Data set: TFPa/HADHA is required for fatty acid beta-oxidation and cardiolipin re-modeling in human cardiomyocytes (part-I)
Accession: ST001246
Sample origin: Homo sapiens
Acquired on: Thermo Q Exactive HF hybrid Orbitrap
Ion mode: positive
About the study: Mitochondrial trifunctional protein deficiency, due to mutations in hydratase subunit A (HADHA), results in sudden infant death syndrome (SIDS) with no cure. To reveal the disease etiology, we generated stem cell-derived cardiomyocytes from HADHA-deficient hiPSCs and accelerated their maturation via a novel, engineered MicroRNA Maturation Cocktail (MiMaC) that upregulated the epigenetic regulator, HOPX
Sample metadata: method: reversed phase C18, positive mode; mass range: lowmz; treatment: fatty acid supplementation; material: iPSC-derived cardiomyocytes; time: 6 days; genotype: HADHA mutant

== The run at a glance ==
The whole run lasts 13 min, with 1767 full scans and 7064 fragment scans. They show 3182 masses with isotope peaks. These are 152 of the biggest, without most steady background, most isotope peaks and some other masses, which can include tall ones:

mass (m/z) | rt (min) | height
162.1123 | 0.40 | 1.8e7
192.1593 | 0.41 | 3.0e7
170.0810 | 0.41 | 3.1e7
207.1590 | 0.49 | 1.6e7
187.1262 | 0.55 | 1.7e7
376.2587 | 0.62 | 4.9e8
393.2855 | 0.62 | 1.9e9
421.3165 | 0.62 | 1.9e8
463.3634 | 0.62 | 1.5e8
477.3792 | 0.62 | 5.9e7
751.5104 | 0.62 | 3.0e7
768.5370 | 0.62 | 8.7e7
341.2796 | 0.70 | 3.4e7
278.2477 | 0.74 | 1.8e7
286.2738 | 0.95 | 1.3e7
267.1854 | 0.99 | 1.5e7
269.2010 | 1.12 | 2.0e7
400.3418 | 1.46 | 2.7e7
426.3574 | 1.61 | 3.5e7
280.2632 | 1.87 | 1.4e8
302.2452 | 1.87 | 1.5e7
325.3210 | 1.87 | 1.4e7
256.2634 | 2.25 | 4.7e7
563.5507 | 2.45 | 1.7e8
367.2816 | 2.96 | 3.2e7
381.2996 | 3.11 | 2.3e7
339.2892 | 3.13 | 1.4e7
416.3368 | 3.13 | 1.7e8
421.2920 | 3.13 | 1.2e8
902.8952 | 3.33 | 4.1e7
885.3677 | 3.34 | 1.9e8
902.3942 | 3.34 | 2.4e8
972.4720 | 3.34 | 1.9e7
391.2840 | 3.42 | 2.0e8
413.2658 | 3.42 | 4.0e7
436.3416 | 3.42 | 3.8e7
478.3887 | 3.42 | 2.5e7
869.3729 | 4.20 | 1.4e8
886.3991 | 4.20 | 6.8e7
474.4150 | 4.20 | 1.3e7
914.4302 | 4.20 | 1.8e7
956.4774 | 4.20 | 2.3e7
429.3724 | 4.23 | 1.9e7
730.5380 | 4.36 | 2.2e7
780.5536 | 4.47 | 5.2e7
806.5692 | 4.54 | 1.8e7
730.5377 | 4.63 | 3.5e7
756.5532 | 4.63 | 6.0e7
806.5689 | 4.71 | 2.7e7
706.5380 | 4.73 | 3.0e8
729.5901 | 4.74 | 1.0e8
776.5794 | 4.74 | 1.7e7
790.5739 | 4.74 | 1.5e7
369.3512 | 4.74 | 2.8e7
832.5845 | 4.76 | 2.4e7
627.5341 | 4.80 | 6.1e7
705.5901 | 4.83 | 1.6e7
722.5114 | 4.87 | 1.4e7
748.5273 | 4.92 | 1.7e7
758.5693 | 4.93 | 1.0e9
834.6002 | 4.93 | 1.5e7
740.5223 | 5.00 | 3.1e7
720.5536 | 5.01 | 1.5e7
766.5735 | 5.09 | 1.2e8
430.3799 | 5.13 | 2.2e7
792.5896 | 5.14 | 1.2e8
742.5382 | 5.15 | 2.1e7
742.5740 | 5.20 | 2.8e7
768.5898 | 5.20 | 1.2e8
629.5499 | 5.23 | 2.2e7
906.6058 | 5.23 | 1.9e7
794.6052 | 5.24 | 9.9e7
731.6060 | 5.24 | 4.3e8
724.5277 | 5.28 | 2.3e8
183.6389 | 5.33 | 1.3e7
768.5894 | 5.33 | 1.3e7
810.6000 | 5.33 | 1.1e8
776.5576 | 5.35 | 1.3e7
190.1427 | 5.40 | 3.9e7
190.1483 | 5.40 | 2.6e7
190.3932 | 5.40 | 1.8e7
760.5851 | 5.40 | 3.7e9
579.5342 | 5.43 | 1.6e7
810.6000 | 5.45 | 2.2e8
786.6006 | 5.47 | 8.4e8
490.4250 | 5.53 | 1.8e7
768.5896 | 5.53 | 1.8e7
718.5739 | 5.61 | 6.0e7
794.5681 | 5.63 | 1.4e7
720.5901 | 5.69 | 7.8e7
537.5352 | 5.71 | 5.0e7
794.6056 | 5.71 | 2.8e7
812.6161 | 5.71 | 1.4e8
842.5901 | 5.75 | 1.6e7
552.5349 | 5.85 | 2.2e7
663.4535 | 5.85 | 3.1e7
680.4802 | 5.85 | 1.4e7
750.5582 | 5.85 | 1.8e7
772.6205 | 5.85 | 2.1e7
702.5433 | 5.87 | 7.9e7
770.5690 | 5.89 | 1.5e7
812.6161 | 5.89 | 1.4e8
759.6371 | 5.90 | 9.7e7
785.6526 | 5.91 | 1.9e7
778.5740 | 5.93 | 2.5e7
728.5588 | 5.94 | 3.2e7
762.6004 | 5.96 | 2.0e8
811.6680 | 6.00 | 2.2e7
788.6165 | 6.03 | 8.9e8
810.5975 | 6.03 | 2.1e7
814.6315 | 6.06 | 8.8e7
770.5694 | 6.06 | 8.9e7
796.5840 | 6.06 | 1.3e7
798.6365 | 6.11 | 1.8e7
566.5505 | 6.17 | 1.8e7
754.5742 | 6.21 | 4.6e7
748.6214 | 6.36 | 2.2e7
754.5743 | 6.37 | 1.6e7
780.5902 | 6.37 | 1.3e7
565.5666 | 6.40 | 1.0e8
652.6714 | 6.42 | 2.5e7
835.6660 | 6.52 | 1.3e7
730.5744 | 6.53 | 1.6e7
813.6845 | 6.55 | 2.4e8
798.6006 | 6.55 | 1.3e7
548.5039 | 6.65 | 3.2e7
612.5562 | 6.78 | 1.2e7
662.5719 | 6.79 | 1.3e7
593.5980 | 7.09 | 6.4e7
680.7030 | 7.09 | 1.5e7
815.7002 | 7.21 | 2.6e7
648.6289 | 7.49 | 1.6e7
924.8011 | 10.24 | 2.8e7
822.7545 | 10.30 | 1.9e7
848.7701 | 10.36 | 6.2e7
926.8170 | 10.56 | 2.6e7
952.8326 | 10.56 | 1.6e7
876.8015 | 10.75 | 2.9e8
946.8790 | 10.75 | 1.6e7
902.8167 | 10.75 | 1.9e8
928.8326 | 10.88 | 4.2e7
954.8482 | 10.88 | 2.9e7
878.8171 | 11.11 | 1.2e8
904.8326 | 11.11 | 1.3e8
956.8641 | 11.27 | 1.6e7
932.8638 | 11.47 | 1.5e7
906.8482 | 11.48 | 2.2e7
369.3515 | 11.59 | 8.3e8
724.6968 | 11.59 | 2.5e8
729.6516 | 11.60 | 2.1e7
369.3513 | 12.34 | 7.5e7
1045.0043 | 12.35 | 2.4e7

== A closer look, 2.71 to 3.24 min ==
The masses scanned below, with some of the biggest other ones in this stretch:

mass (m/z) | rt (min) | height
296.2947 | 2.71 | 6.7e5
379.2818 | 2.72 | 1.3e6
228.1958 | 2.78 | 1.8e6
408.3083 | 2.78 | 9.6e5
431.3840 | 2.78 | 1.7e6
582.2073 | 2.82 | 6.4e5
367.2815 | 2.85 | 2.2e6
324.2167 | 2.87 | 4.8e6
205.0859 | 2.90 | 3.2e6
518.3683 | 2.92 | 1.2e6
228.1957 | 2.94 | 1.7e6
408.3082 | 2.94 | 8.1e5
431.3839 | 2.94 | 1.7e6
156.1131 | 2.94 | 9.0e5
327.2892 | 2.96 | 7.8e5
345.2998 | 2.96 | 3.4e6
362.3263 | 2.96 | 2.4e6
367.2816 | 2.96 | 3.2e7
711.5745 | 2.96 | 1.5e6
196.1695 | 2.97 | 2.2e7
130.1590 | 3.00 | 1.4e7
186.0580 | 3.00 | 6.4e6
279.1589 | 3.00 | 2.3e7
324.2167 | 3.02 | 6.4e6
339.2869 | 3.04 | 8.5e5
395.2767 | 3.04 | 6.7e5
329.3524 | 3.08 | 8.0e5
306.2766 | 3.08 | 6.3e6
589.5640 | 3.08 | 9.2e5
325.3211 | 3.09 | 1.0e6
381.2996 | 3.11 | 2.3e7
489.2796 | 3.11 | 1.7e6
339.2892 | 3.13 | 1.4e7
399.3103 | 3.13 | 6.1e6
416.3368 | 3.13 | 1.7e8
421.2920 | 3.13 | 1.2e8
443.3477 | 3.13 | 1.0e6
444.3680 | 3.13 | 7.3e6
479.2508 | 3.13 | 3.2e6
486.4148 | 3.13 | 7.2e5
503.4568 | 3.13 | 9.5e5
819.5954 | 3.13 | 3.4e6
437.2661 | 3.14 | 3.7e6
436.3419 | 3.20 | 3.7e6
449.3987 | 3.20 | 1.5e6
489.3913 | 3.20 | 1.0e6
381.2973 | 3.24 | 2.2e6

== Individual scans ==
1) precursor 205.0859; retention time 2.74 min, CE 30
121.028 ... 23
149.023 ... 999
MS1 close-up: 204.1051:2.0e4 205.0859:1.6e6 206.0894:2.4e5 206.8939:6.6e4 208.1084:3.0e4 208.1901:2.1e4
Ion formula C12H13O3+; adduct and structure open. Confidence 0.99.
Assigned peaks:
  149.023 C8H5O3+ (C4H8 lost)

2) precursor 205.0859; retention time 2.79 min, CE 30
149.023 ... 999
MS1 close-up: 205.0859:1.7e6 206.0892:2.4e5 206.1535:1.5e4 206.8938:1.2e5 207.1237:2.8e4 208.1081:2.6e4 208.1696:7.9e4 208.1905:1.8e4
Ion formula C12H13O3+; adduct and structure open. Confidence 0.99.
Assigned peaks:
  149.023 C8H5O3+ (C4H8 lost)

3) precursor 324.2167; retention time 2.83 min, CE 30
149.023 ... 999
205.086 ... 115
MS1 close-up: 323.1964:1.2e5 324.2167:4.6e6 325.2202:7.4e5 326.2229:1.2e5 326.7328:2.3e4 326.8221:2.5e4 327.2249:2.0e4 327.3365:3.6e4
Ion formula C18H30NO4+; adduct and structure open. Confidence 0.92.
Assigned peaks:
  149.023 C8H5O3+

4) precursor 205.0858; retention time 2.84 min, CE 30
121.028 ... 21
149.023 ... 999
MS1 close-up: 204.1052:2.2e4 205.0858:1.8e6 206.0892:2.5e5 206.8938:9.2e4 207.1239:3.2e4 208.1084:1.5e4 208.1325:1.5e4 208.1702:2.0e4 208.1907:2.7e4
Ion formula C12H13O3+; adduct and structure open. Confidence 0.99.
Assigned peaks:
  149.023 C8H5O3+ (C4H8 lost)

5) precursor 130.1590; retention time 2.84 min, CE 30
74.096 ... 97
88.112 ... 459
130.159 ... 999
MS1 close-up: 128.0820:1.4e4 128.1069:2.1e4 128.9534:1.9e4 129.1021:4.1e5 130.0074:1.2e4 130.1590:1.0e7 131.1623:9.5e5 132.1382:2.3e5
Ion formula C8H20N+; adduct and structure open. Confidence 1.00.
Assigned peaks:
  130.159 C8H20N+ (precursor)
  88.112 C5H14N+ (C3H6 lost)
  74.096 C4H12N+ (C4H8 lost)

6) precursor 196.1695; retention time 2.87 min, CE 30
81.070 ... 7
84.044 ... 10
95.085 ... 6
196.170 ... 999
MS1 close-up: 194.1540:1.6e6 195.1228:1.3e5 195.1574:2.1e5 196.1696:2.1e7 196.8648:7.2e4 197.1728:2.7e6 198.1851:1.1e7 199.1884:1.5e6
Ion formula C12H22NO+; adduct and structure open. Confidence 1.00.
Assigned peaks:
  196.170 C12H22NO+ (precursor)
  95.085 C7H11+
  84.044 C4H6NO+
  81.070 C6H9+

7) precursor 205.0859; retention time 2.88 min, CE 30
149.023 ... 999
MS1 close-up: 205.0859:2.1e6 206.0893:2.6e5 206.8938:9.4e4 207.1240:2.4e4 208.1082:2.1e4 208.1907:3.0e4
Ion formula C12H13O3+; adduct and structure open. Confidence 0.99.
Assigned peaks:
  149.023 C8H5O3+ (C4H8 lost)

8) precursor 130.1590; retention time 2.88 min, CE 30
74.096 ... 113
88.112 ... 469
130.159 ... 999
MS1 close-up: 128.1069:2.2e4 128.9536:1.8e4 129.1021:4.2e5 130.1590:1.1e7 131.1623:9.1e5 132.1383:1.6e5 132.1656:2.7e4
Ion formula C8H20N+; adduct and structure open. Confidence 1.00. Likely class: Organonitrogen compounds.
Assigned peaks:
  130.159 C8H20N+ (precursor)
  88.112 C5H14N+ (C3H6 lost)
  74.096 C4H12N+ (C4H8 lost)

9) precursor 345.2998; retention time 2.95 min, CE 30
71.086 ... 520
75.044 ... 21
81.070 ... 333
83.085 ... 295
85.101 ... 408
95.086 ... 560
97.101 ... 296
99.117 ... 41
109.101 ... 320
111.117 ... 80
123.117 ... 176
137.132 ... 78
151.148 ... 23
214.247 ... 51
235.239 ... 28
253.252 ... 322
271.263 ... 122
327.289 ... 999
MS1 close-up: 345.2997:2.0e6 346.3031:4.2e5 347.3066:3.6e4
Likely the lipid MG 17:0 (C20H40O4, [M+H]+). Confidence 0.76.
Assigned peaks:
  327.289 C20H39O3+ (H2O lost)
  271.263 C17H35O2+ (C3H6O2 lost)
  253.252 C17H33O+ (C3H8O3 lost)
  137.132 C10H17+
  123.117 C9H15+
  111.117 C8H15+
  109.101 C8H13+
  99.117 C7H15+
  97.101 C7H13+
  95.086 C7H11+
  85.101 C6H13+
  83.085 C6H11+
  81.070 C6H9+
  71.086 C5H11+

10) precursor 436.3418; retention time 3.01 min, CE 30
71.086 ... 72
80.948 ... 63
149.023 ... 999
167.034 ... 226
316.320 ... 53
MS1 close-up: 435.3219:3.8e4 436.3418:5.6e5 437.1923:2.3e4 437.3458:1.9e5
C26H46NO4+; most likely C26H42O4 as [M+NH4]+. No structure assigned. Confidence 0.93.
Candidates for C26H42O4 [M+NH4]+, with the chance of each:
  Dinonyl phthalate, CCCCCCCCCOC(=O)c1ccccc1C(=O)OCCCCCCCCC 11%
  Octyl decyl phthalate, CCCCCCCCCCOC(=O)c1ccccc1C(=O)OCCCCCCCC 5%
  1-O-heptyl 2-O-undecyl benzene-1,2-dicarboxylate, CCCCCCCCCCCOC(=O)c1ccccc1C(=O)OCCCCCCC 4%
  bis(2-ethylheptyl) benzene-1,2-dicarboxylate, CCCCCC(CC)COC(=O)c1ccccc1C(=O)OCC(CC)CCCCC 3%
  none of these 77%
Assigned peaks:
  167.034 C8H7O4+
  149.023 C8H5O3+
  71.086 C5H11+

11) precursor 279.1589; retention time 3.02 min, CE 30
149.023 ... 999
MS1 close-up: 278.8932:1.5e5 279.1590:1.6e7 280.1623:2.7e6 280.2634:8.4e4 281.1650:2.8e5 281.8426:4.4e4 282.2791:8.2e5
C16H23O4+; most likely C16H22O4 as [M+H]+. No structure assigned. Confidence 0.77.
Candidates for C16H22O4 [M+H]+, with the chance of each:
  Dibutyl phthalate, CCCCOC(=O)c1ccccc1C(=O)OCCCC 44%
  Diisobutyl phthalate, CC(C)COC(=O)c1ccccc1C(=O)OCC(C)C 6%
  Octyl hydrogen phthalate, CCCCCCCCOC(=O)c1ccccc1C(=O)O 5%
  none of these 45%
Assigned peaks:
  149.023 C8H5O3+

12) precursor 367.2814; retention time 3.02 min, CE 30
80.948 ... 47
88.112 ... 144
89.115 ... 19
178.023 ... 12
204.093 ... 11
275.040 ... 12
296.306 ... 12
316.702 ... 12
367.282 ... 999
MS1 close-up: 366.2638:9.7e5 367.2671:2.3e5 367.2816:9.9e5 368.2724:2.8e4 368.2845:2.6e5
Elutes with scan 9, and together they fit one molecule, C20H40O4, as [M+H]+ there and [M+Na]+ here. That would make the ion C20H40NaO4+.

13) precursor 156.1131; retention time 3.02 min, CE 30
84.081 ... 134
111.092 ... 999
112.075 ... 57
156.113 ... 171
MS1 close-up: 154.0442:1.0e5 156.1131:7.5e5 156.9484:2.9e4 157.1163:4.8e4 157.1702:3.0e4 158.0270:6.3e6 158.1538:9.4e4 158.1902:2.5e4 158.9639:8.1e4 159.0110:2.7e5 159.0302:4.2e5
C7H14N3O+; most likely C7H13N3O as [M+H]+. No structure assigned. Confidence 0.71.
Assigned peaks:
  156.113 C7H14N3O+ (precursor)
  112.075 C6H10NO+ (CH4N2 lost)
  111.092 C6H11N2+ (CH3NO lost)
  84.081 C5H10N+ (C2H4N2O lost)

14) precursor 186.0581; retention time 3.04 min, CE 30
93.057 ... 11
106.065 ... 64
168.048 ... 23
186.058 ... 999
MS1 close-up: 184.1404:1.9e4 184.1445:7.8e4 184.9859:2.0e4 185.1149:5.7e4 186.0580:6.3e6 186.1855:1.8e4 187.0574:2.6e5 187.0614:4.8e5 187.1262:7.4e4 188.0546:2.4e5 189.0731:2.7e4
Ion formula probably C8H12NO2S+. The call may need more than this one scan. Confidence 0.81.
Assigned peaks:
  186.058 C8H12NO2S+ (precursor)
  168.048 C8H10NOS+ (H2O lost)
  106.065 C7H8N+ (CH4O2S lost)
  93.057 C6H7N+•

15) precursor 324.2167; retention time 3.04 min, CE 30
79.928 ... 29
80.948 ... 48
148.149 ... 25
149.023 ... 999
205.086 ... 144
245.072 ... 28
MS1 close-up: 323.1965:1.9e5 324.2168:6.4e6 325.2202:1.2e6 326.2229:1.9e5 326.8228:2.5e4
C18H30NO4+; most likely C18H26O4 as [M+NH4]+. No structure assigned. Confidence 0.98. Likely class: Benzene and substituted derivatives.
Candidates for C18H26O4 [M+NH4]+, with the chance of each:
  1-O-butyl 2-O-hexyl benzene-1,2-dicarboxylate, CCCCCCOC(=O)c1ccccc1C(=O)OCCCC 12%
  none of these 88%
Assigned peaks:
  149.023 C8H5O3+

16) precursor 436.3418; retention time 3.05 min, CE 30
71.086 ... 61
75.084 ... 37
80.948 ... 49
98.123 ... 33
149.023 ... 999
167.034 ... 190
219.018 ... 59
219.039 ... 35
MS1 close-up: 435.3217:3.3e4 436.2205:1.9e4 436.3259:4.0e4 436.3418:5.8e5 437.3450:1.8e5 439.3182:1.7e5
C26H46NO4+; most likely C26H42O4 as [M+NH4]+. No structure assigned. Confidence 0.92. Likely class: Benzene and substituted derivatives.
Candidates for C26H42O4 [M+NH4]+, with the chance of each:
  Dinonyl phthalate, CCCCCCCCCOC(=O)c1ccccc1C(=O)OCCCCCCCCC 11%
  Octyl decyl phthalate, CCCCCCCCCCOC(=O)c1ccccc1C(=O)OCCCCCCCC 5%
  1-O-heptyl 2-O-undecyl benzene-1,2-dicarboxylate, CCCCCCCCCCCOC(=O)c1ccccc1C(=O)OCCCCCCC 4%
  bis(2-ethylheptyl) benzene-1,2-dicarboxylate, CCCCCC(CC)COC(=O)c1ccccc1C(=O)OCC(CC)CCCCC 3%
  none of these 77%
Assigned peaks:
  167.034 C8H7O4+
  149.023 C8H5O3+
  71.086 C5H11+

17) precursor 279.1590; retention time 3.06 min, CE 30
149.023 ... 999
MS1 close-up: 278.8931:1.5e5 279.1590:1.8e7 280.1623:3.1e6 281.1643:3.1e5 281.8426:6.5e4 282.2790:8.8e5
C16H23O4+; most likely C16H22O4 as [M+H]+. No structure assigned. Confidence 0.77.
Candidates for C16H22O4 [M+H]+, with the chance of each:
  Dibutyl phthalate, CCCCOC(=O)c1ccccc1C(=O)OCCCC 44%
  Diisobutyl phthalate, CC(C)COC(=O)c1ccccc1C(=O)OCC(C)C 6%
  Octyl hydrogen phthalate, CCCCCCCCOC(=O)c1ccccc1C(=O)O 5%
  none of these 45%
Assigned peaks:
  149.023 C8H5O3+

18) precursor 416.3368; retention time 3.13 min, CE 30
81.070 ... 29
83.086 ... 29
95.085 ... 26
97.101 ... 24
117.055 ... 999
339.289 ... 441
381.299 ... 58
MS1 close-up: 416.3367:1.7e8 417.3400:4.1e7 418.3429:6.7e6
Ion formula C23H46NO5+; adduct and structure open. Confidence 1.00. Likely class: Glycerolipids.
Assigned peaks:
  381.299 C23H41O4+ (H2O + NH3 lost)
  339.289 C21H39O3+ (C2H7NO2 lost)
  117.055 C5H9O3+

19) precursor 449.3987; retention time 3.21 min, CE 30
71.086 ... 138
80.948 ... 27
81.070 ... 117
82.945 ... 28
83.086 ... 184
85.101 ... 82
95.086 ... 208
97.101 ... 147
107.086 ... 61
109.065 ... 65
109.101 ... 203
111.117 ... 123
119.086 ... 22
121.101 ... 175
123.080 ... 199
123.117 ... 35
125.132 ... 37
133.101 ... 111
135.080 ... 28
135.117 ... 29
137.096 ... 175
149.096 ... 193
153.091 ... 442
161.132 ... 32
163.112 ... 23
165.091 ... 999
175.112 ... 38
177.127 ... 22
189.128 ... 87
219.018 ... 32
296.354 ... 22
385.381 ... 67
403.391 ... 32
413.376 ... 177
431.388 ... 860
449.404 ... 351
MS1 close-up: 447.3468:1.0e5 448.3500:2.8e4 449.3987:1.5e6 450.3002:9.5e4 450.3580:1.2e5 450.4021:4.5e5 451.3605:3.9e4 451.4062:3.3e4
Ion formula C29H53O3+; adduct and structure open. Confidence 0.97.
Assigned peaks:
  449.404 C29H53O3+ (precursor)
  431.388 C29H51O2+ (H2O lost)
  413.376 C29H49O+ (2 H2O lost)
  189.128 C13H17O+
  165.091 C10H13O2+
  153.091 C9H13O2+
  149.096 C10H13O+
  137.096 C9H13O+
  133.101 C10H13+
  123.080 C8H11O+
  121.101 C9H13+
  111.117 C8H15+
  109.101 C8H13+
  109.065 C7H9O+
  107.086 C8H11+
  97.101 C7H13+
  95.086 C7H11+
  85.101 C6H13+
  83.086 C6H11+
  81.070 C6H9+
  71.086 C5H11+

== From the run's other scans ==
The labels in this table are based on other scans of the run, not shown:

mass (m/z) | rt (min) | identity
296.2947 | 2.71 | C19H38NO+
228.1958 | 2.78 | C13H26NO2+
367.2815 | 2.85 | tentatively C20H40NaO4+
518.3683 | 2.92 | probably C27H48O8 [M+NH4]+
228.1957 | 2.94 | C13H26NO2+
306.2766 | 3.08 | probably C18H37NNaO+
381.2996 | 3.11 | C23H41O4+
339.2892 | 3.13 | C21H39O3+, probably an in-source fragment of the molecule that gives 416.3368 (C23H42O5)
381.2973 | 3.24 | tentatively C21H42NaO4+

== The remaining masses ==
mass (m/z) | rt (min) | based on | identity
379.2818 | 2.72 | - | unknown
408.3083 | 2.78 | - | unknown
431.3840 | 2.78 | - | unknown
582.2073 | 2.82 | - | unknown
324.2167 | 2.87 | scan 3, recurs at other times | C18H30NO4+ (perhaps background, or a peak's tail)
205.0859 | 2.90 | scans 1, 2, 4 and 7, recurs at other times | C12H13O3+ (perhaps background, or a peak's tail)
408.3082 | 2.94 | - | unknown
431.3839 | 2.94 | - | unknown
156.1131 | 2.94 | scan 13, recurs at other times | probably C7H13N3O [M+H]+ (perhaps background, or a peak's tail)
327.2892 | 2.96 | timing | probably [M+H-H2O]+ of the molecule that gives 345.2998 (likely MG 17:0)
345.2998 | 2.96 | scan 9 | likely MG 17:0, C20H40O4 [M+H]+
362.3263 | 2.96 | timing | probably [M+NH4]+ of the molecule that gives 345.2998 (likely MG 17:0)
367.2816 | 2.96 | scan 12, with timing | probably [M+Na]+ of the molecule that gives 345.2998 (likely MG 17:0)
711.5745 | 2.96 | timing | probably [2M+Na]+ of the molecule that gives 345.2998 (likely MG 17:0)
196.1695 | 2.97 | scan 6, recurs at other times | C12H22NO+ (perhaps background, or a peak's tail)
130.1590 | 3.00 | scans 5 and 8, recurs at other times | C8H20N+ (perhaps background, or a peak's tail)
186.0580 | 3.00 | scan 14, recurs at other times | tentatively C8H12NO2S+ (perhaps background, or a peak's tail)
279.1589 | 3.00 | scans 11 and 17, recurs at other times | probably C16H22O4 [M+H]+ (perhaps background, or a peak's tail)
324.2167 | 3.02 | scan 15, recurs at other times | probably C18H26O4 [M+NH4]+ (perhaps background, or a peak's tail)
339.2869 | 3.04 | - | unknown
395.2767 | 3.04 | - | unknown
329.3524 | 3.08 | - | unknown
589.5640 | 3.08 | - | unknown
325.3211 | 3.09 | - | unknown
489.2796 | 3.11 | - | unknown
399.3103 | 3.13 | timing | probably [M+H]+ of the molecule that gives 416.3368 (C23H42O5)
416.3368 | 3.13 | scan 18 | C23H46NO5+, which with 399.3103, 421.2920, 437.2661, 819.5954 and 339.2892 fits [M+NH4]+ of C23H42O5
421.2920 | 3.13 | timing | probably [M+Na]+ of the molecule that gives 416.3368 (C23H42O5)
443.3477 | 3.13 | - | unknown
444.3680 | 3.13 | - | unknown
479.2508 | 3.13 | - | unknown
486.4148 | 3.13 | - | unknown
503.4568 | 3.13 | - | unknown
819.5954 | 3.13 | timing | probably [2M+Na]+ of the molecule that gives 416.3368 (C23H42O5)
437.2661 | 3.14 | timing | probably [M+K]+ of the molecule that gives 416.3368 (C23H42O5)
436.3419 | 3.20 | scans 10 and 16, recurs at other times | probably C26H42O4 [M+NH4]+ (perhaps background, or a peak's tail)
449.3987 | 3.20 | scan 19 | C29H53O3+
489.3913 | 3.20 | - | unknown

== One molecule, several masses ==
- At 2.96 min, 5 masses probably come from one molecule, likely MG 17:0 (C20H40O4): 345.2998 [M+H]+, 367.2816 [M+Na]+, 362.3263 [M+NH4]+, 327.2892 [M+H-H2O]+ and 711.5745 [2M+Na]+.
- At 3.13 min, 6 masses probably come from one molecule, C23H42O5: 416.3368 [M+NH4]+, 399.3103 [M+H]+, 421.2920 [M+Na]+, 437.2661 [M+K]+, 819.5954 [2M+Na]+ and 339.2892 fragment.